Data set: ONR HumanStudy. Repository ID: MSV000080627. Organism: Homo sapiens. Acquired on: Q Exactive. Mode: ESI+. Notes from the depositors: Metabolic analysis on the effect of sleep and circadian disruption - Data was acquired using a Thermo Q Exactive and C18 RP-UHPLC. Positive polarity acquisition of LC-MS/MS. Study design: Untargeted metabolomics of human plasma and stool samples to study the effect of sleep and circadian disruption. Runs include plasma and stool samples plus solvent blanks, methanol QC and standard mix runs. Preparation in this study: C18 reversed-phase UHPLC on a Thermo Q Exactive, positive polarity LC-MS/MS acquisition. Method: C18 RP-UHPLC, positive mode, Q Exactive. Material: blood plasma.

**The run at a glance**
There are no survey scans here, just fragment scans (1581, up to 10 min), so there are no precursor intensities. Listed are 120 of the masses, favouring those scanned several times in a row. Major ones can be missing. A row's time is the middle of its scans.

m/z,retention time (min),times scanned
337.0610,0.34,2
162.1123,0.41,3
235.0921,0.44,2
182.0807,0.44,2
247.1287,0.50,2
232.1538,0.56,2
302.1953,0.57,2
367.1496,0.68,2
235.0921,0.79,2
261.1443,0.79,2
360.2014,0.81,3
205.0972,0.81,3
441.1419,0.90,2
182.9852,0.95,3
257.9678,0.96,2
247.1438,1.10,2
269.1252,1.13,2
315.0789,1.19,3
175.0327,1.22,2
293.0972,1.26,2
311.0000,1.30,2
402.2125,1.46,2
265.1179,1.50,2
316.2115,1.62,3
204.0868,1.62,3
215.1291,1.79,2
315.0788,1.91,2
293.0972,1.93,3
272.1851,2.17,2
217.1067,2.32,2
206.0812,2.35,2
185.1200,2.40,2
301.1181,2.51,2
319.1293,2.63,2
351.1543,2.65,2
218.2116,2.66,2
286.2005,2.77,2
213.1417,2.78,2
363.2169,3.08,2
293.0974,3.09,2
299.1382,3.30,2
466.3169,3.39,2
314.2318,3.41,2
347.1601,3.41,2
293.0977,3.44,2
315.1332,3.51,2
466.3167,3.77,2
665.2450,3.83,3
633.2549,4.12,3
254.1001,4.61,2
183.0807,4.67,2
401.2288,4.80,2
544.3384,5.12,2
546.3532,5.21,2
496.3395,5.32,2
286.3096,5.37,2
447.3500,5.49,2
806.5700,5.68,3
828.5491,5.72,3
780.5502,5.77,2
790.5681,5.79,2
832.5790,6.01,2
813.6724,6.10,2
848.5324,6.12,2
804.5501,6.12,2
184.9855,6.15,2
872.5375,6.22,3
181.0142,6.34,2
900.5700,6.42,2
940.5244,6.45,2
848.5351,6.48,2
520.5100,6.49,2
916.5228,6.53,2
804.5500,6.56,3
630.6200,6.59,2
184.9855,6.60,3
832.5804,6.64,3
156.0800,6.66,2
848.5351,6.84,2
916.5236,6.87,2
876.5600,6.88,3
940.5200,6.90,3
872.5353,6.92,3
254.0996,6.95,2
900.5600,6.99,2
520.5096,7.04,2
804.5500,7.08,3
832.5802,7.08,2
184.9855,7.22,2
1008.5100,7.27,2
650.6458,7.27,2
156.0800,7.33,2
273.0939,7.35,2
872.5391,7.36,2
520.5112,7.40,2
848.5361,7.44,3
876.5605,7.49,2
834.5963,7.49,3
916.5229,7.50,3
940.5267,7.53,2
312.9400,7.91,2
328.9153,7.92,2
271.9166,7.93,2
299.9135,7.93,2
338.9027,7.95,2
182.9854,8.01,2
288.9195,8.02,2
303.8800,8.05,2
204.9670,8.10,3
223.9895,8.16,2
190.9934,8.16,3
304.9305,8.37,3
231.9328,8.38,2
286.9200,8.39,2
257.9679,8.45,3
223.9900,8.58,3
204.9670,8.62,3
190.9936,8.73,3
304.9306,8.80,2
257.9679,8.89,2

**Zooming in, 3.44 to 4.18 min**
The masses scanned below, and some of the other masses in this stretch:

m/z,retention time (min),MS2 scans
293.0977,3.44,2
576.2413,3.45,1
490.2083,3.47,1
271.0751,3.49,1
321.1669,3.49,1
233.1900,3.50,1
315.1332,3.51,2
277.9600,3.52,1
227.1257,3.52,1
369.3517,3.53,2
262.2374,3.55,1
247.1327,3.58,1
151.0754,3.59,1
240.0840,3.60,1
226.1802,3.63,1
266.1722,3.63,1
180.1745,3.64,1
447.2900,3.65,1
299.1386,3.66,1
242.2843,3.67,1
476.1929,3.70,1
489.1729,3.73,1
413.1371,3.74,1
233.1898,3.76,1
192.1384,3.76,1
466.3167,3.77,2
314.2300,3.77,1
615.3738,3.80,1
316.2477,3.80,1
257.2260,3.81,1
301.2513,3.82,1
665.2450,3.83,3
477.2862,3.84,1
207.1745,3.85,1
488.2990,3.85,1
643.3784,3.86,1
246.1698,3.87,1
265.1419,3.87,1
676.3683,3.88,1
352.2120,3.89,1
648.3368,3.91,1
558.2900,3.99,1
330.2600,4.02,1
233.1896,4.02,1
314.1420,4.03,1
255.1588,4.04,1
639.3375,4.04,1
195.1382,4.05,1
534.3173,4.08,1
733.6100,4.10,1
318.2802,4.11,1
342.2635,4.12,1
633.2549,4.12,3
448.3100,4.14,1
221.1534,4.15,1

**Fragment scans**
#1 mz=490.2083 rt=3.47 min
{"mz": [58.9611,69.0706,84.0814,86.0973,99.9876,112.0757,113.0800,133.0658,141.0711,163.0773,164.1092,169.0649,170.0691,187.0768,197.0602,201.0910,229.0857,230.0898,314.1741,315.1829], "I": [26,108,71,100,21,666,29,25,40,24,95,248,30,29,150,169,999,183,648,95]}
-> Ion C25H32NO9+, likely [M+H]+ of C25H31NO9; structure open. (p = 0.89). Likely class: Organooxygen compounds.
Ranked candidates for C25H31NO9 [M+H]+:
COc1cc(C=CC=CC=CC(=O)N2CCCCC2)ccc1OC1OC(C(=O)O)C(O)C(O)C1O (in silico), p=0.15
not listed, p=0.85
Fragment ions:
314.1741 C19H24NO3+ loss of C6H8O6
229.0857 C14H13O3+
201.0910 C13H13O2+
197.0602 C13H9O2+
169.0649 C12H9O+
112.0757 C6H10NO+
86.0973 C5H12N+
84.0814 C5H10N+
69.0706 C5H9+

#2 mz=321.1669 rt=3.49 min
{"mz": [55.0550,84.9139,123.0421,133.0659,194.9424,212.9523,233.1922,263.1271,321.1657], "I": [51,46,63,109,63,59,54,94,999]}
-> Best ion formula, uncertain: C16H26NaO5+. This scan alone may not settle the call.

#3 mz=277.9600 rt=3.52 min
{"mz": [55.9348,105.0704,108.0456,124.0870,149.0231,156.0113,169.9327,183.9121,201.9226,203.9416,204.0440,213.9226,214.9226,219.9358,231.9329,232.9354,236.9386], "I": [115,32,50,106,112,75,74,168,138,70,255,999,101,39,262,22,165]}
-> Reads as inorganic or metal-containing ion. (p = 0.80)

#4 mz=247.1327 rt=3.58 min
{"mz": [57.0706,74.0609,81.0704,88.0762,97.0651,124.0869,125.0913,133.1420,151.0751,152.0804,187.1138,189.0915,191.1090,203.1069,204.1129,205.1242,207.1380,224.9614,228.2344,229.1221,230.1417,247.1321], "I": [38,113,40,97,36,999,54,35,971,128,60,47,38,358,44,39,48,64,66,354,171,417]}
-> The ion is C15H19O3+. (p = 0.97).
Ranked candidates for C15H20O4 [M+H-H2O]+:
Gamma-CEHC, Cc1c(O)cc2c(c1C)OC(C)(CCC(=O)O)CC2, p=0.38
Cc1cc(O)c(C)c2c1OC(C)(CCC(=O)O)CC2, p=0.11
Cc1c(C)c2c(c(C)c1O)CCC(C)(CC(=O)O)O2, p=0.03
not listed, p=0.48
Fragment ions:
247.1321 C15H19O3+ precursor
229.1221 C15H17O2+ loss of H2O
203.1069 C13H15O2+ loss of C2H4O
189.0915 C12H13O2+ loss of C3H6O
151.0751 C9H11O2+ loss of C6H8O

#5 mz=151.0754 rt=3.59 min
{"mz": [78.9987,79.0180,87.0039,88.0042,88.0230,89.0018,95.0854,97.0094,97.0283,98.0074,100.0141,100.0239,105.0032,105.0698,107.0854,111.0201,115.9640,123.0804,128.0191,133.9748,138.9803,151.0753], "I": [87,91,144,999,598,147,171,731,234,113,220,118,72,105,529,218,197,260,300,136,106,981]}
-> The ion is C9H11O2+. This scan alone may not settle the call. Much of the strong signal is not assigned to this ion.

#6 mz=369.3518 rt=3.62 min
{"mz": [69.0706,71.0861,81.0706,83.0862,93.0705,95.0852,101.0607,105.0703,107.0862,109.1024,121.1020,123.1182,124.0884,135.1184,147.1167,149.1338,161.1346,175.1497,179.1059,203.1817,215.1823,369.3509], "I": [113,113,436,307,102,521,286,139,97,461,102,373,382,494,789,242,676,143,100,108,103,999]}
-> The ion is C27H45+. This scan alone may not settle the call.

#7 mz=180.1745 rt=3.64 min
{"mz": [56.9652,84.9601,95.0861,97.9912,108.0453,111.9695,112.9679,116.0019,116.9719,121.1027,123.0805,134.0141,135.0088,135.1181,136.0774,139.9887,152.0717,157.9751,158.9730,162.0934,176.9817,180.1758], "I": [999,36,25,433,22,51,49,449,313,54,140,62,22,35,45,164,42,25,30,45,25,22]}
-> Best ion formula, uncertain: C12H22N+. This scan alone may not settle the call. Much of the strong signal is not assigned to this ion.

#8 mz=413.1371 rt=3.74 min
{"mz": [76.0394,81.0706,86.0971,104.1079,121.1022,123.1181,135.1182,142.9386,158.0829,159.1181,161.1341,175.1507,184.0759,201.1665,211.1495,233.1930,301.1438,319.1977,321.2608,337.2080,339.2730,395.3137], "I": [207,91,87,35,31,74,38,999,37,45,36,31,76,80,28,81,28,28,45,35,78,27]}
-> Fragments with one fitting formula: 86.0971 C5H12N+, 81.0706 C6H9+, 76.0394 C2H6NO2+.

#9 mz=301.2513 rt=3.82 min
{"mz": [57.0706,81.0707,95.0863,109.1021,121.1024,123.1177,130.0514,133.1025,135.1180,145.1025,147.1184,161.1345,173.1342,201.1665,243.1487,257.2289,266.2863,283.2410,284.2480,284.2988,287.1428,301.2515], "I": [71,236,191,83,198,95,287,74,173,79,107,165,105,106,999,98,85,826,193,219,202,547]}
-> The ion is C21H33O+. This scan alone may not settle the call.

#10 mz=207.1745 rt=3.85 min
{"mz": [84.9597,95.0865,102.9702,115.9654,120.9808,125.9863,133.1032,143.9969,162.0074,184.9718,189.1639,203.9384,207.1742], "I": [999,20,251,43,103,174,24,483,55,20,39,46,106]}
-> Best ion formula, uncertain: C14H23O+. This scan alone may not settle the call. Much of the strong signal is not assigned to this ion.

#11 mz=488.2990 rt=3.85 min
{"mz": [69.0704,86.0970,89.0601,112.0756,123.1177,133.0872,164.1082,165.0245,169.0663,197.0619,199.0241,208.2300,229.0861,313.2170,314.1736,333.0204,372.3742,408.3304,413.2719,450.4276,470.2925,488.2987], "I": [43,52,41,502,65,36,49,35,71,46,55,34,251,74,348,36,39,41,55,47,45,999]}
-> [M+Na]+ of C26H43NO6; a weak lead is glycocholic acid, CC(CCC(=O)NCC(=O)O)C1CCC2C3C(O)CC4CC(O)CCC4(C)C3CC(O)C12C or something close to it. (p = 0.67). Likely class: Steroids and steroid derivatives. This scan alone may not settle the call.
Fragment ions:
488.2987 C26H43NNaO6+ precursor
314.1736 C17H25NNaO3+ loss of C9H18O3
313.2170 C21H29O2+
229.0861 C14H13O3+
199.0241 C8H7O6+
123.1177 C9H15+
112.0756 C6H10NO+
86.0970 C5H12N+
69.0704 C5H9+

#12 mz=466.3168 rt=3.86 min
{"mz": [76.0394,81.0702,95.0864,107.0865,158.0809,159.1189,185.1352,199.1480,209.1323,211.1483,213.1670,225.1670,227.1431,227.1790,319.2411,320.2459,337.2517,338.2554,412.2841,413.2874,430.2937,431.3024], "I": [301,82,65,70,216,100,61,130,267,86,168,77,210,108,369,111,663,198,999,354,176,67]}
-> Elutes with scan 11, and together they fit one molecule, C26H43NO6, as [M+Na]+ there and [M+H]+ here. [M+H]+ of glycocholic acid (C26H43NO6); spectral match. CC(CCC(=O)NCC(=O)O)C1CCC2C3C(O)CC4CC(O)CCC4(C)C3CC(O)C12C. (Lipids and lipid-like molecules > Steroids and steroid derivatives).
Fragment ions:
430.2937 C26H40NO4+ loss of 2 H2O
412.2841 C26H38NO3+ loss of 3 H2O
337.2517 C24H33O+
319.2411 C24H31+
227.1790 C17H23+
227.1431 C16H19O+
211.1483 C16H19+
209.1323 C16H17+
199.1480 C15H19+
158.0809 C7H12NO3+ from *C(C)CCC(=O)NCC(=O)O
107.0865 C8H11+
95.0864 C7H11+
81.0702 C6H9+
76.0394 C2H6NO2+

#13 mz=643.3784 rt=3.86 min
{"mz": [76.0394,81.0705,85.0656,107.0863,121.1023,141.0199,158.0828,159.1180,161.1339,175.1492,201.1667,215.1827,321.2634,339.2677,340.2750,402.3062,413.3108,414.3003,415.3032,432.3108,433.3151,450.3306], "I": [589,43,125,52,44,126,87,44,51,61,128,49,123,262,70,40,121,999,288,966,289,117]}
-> [M+NH4]+ of C32H51NO11; a weak lead is Glycochenodeoxycholic acid 3-glucuronide, CC(CCC(=O)NCC(=O)O)C1CCC2C3C(O)CC4CC(OC5OC(C(=O)O)C(O)C(O)C5O)CCC4(C)C3CCC12C or something close to it. (p = 0.52). Likely class: Steroids and steroid derivatives.
Ranked candidates for C32H51NO11 [M+NH4]+:
Glycochenodeoxycholic acid 3-glucuronide, CC(CCC(=O)NCC(=O)O)C1CCC2C3C(O)CC4CC(OC5OC(C(=O)O)C(O)C(O)C5O)CCC4(C)C3CCC12C, p=0.33
not listed, p=0.67
Fragment ions:
432.3108 C26H42NO4+
414.3003 C26H40NO3+
339.2677 C24H35O+
321.2634 C17H37O5+
107.0863 C8H11+
85.0656 C5H9O+
81.0705 C6H9+
76.0394 C2H6NO2+

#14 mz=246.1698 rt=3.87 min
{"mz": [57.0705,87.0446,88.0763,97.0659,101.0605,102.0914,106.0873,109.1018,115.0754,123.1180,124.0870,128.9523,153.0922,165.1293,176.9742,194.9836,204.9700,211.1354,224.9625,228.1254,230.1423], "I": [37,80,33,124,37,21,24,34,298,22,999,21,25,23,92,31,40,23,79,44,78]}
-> Ion C12H24NO4+, likely [M+NH4]+ of C12H20O4; structure open.

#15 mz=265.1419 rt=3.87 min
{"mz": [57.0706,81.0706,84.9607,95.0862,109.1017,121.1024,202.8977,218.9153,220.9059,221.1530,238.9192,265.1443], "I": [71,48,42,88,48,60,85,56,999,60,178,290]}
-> The ion is C13H22NaO4+. Another ion of the same compound would help confirm this. Much of the strong signal is not assigned to this ion.

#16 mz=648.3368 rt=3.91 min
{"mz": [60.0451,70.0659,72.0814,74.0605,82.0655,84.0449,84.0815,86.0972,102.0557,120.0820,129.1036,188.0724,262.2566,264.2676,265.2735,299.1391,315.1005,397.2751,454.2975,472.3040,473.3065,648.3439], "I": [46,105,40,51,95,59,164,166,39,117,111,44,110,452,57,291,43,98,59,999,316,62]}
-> Ion C32H51NNaO11+, likely [M+Na]+ of C32H51NO11; structure open. (p = 0.71).
Ranked candidates for C32H51NO11 [M+Na]+:
CC(CCC(=O)NCC(=O)O)C1CCC2C3CCC4CC(OC5OC(C(=O)O)C(O)C(O)C5O)CCC4(C)C3CC(O)C12C (in silico), p=0.09
Glycochenodeoxycholic acid 3-glucuronide, CC(CCC(=O)NCC(=O)O)C1CCC2C3C(O)CC4CC(OC5OC(C(=O)O)C(O)C(O)C5O)CCC4(C)C3CCC12C, p=0.06
CC(CCC(=O)NCC(=O)OC1OC(C(=O)O)C(O)C(O)C1O)C1CCC2C3CCC4CC(O)CCC4(C)C3CC(O)C12C (in silico), p=0.05
not listed, p=0.80
Fragment ions:
472.3040 C26H43NNaO5+ loss of C6H8O6
454.2975 C28H40NO4+
397.2751 C26H37O3+
264.2676 C18H34N+
86.0972 C5H12N+
84.0815 C5H10N+
84.0449 C4H6NO+
82.0655 C5H8N+
74.0605 C3H8NO+
72.0814 C4H10N+
70.0659 C4H8N+
60.0451 C2H6NO+

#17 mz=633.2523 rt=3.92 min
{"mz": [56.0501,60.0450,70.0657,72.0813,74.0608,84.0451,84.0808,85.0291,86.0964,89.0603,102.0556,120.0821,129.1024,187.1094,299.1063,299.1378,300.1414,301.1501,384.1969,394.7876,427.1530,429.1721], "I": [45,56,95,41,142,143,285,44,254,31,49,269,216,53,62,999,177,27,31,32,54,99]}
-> Fragments with one fitting formula: 129.1024 C6H13N2O+, 86.0964 C5H12N+, 84.0808 C5H10N+, 84.0451 C4H6NO+, 74.0608 C3H8NO+, 70.0657 C4H8N+, 60.0450 C2H6NO+. Possible markers: 86.0964 (leucine or isoleucine immonium), 84.0808 (lysine or pipecolate immonium).

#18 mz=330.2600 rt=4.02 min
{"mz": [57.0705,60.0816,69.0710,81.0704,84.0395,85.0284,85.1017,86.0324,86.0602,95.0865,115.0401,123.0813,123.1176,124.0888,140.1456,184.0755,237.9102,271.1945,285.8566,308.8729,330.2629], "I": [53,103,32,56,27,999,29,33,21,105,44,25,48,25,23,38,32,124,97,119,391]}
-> Fragments with one fitting formula: 85.0284 C4H5O2+, 81.0704 C6H9+, 60.0816 C3H10N+, 57.0705 C4H9+. Possible markers: 85.0284 (the acylcarnitine marker).

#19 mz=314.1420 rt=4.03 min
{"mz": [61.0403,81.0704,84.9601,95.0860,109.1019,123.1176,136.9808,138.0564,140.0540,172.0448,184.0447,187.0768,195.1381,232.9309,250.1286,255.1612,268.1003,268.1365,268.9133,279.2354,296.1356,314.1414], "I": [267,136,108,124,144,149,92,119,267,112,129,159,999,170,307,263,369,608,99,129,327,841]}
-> Neutral losses: CH2O2 to 268.1365, C2H6O to 268.1003. Fragments with one fitting formula: 123.1176 C9H15+, 109.1019 C8H13+, 95.0860 C7H11+, 81.0704 C6H9+.

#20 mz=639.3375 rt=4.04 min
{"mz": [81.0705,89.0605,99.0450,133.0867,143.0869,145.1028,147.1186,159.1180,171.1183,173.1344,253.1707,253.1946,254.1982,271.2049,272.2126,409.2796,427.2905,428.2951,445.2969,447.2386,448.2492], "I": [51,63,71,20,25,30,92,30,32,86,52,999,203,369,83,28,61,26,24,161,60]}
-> Fragments with one fitting formula: 89.0605 C4H9O2+, 81.0705 C6H9+.

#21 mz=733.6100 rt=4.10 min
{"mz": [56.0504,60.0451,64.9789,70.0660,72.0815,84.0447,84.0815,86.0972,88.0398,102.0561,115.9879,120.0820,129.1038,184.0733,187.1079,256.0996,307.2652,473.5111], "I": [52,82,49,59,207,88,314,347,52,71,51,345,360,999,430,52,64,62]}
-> Fragments with one fitting formula: 88.0398 C3H6NO2+, 86.0972 C5H12N+, 84.0815 C5H10N+, 84.0447 C4H6NO+, 72.0815 C4H10N+, 70.0660 C4H8N+, 60.0451 C2H6NO+. Possible markers: 84.0815 (lysine or pipecolate immonium).

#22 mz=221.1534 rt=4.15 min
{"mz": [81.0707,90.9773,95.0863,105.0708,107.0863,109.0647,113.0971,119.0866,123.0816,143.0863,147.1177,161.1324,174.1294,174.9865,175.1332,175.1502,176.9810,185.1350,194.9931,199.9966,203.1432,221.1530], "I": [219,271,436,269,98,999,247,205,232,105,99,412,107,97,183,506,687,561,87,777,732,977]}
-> The ion is C14H21O2+.

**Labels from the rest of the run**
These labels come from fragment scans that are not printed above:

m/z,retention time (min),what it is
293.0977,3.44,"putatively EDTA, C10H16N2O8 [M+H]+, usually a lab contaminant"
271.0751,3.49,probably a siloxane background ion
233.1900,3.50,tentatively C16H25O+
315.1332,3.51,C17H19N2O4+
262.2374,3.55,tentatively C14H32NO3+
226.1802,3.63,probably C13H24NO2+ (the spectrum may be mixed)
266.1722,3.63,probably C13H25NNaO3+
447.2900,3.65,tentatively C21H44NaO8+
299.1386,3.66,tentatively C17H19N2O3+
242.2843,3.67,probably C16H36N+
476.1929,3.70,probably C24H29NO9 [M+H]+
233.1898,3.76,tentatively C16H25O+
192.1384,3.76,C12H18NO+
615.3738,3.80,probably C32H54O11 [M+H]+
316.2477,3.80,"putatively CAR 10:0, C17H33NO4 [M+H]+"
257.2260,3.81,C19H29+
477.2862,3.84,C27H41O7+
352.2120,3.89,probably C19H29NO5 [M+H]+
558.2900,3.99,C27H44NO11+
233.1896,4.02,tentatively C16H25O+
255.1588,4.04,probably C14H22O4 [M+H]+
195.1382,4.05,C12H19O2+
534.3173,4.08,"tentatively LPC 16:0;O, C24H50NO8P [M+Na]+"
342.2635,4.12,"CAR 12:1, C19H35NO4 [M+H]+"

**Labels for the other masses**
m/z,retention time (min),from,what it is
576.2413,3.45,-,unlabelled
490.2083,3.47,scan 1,probably C25H31NO9 [M+H]+
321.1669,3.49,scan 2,tentatively C16H26NaO5+
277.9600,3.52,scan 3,probably an inorganic or metal-containing ion
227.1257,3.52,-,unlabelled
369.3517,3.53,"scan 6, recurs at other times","probably C27H45+ (perhaps background, or a peak's tail)"
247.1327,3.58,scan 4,C15H19O3+
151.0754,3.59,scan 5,probably C9H11O2+ (the spectrum may be mixed)
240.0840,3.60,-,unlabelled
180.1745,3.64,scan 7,tentatively C12H22N+ (the spectrum may be mixed)
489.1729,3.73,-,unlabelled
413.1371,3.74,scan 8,unlabelled
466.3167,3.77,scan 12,"putatively glycocholic acid, C26H43NO6 [M+H]+"
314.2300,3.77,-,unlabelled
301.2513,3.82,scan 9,probably C21H33O+
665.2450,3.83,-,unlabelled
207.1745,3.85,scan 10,tentatively C14H23O+ (the spectrum may be mixed)
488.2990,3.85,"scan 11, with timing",probably [M+Na]+ of the molecule that gives 466.3167 (putatively glycocholic acid)
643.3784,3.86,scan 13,"tentatively Glycochenodeoxycholic acid 3-glucuronide or an isomer, C32H51NO11 [M+NH4]+"
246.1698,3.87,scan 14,probably C12H20O4 [M+NH4]+
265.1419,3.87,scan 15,probably C13H22NaO4+ (the spectrum may be mixed)
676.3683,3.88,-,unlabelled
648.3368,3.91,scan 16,probably C32H51NO11 [M+Na]+
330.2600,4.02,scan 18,unlabelled
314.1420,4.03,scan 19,unlabelled
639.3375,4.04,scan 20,unlabelled
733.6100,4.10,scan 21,unlabelled
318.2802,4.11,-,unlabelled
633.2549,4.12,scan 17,unlabelled
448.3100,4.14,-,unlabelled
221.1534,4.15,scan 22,probably C14H21O2+

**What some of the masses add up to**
- At 3.77 min, 2 masses probably come from one molecule, putatively glycocholic acid (C26H43NO6): 466.3167 [M+H]+ and 488.2990 [M+Na]+.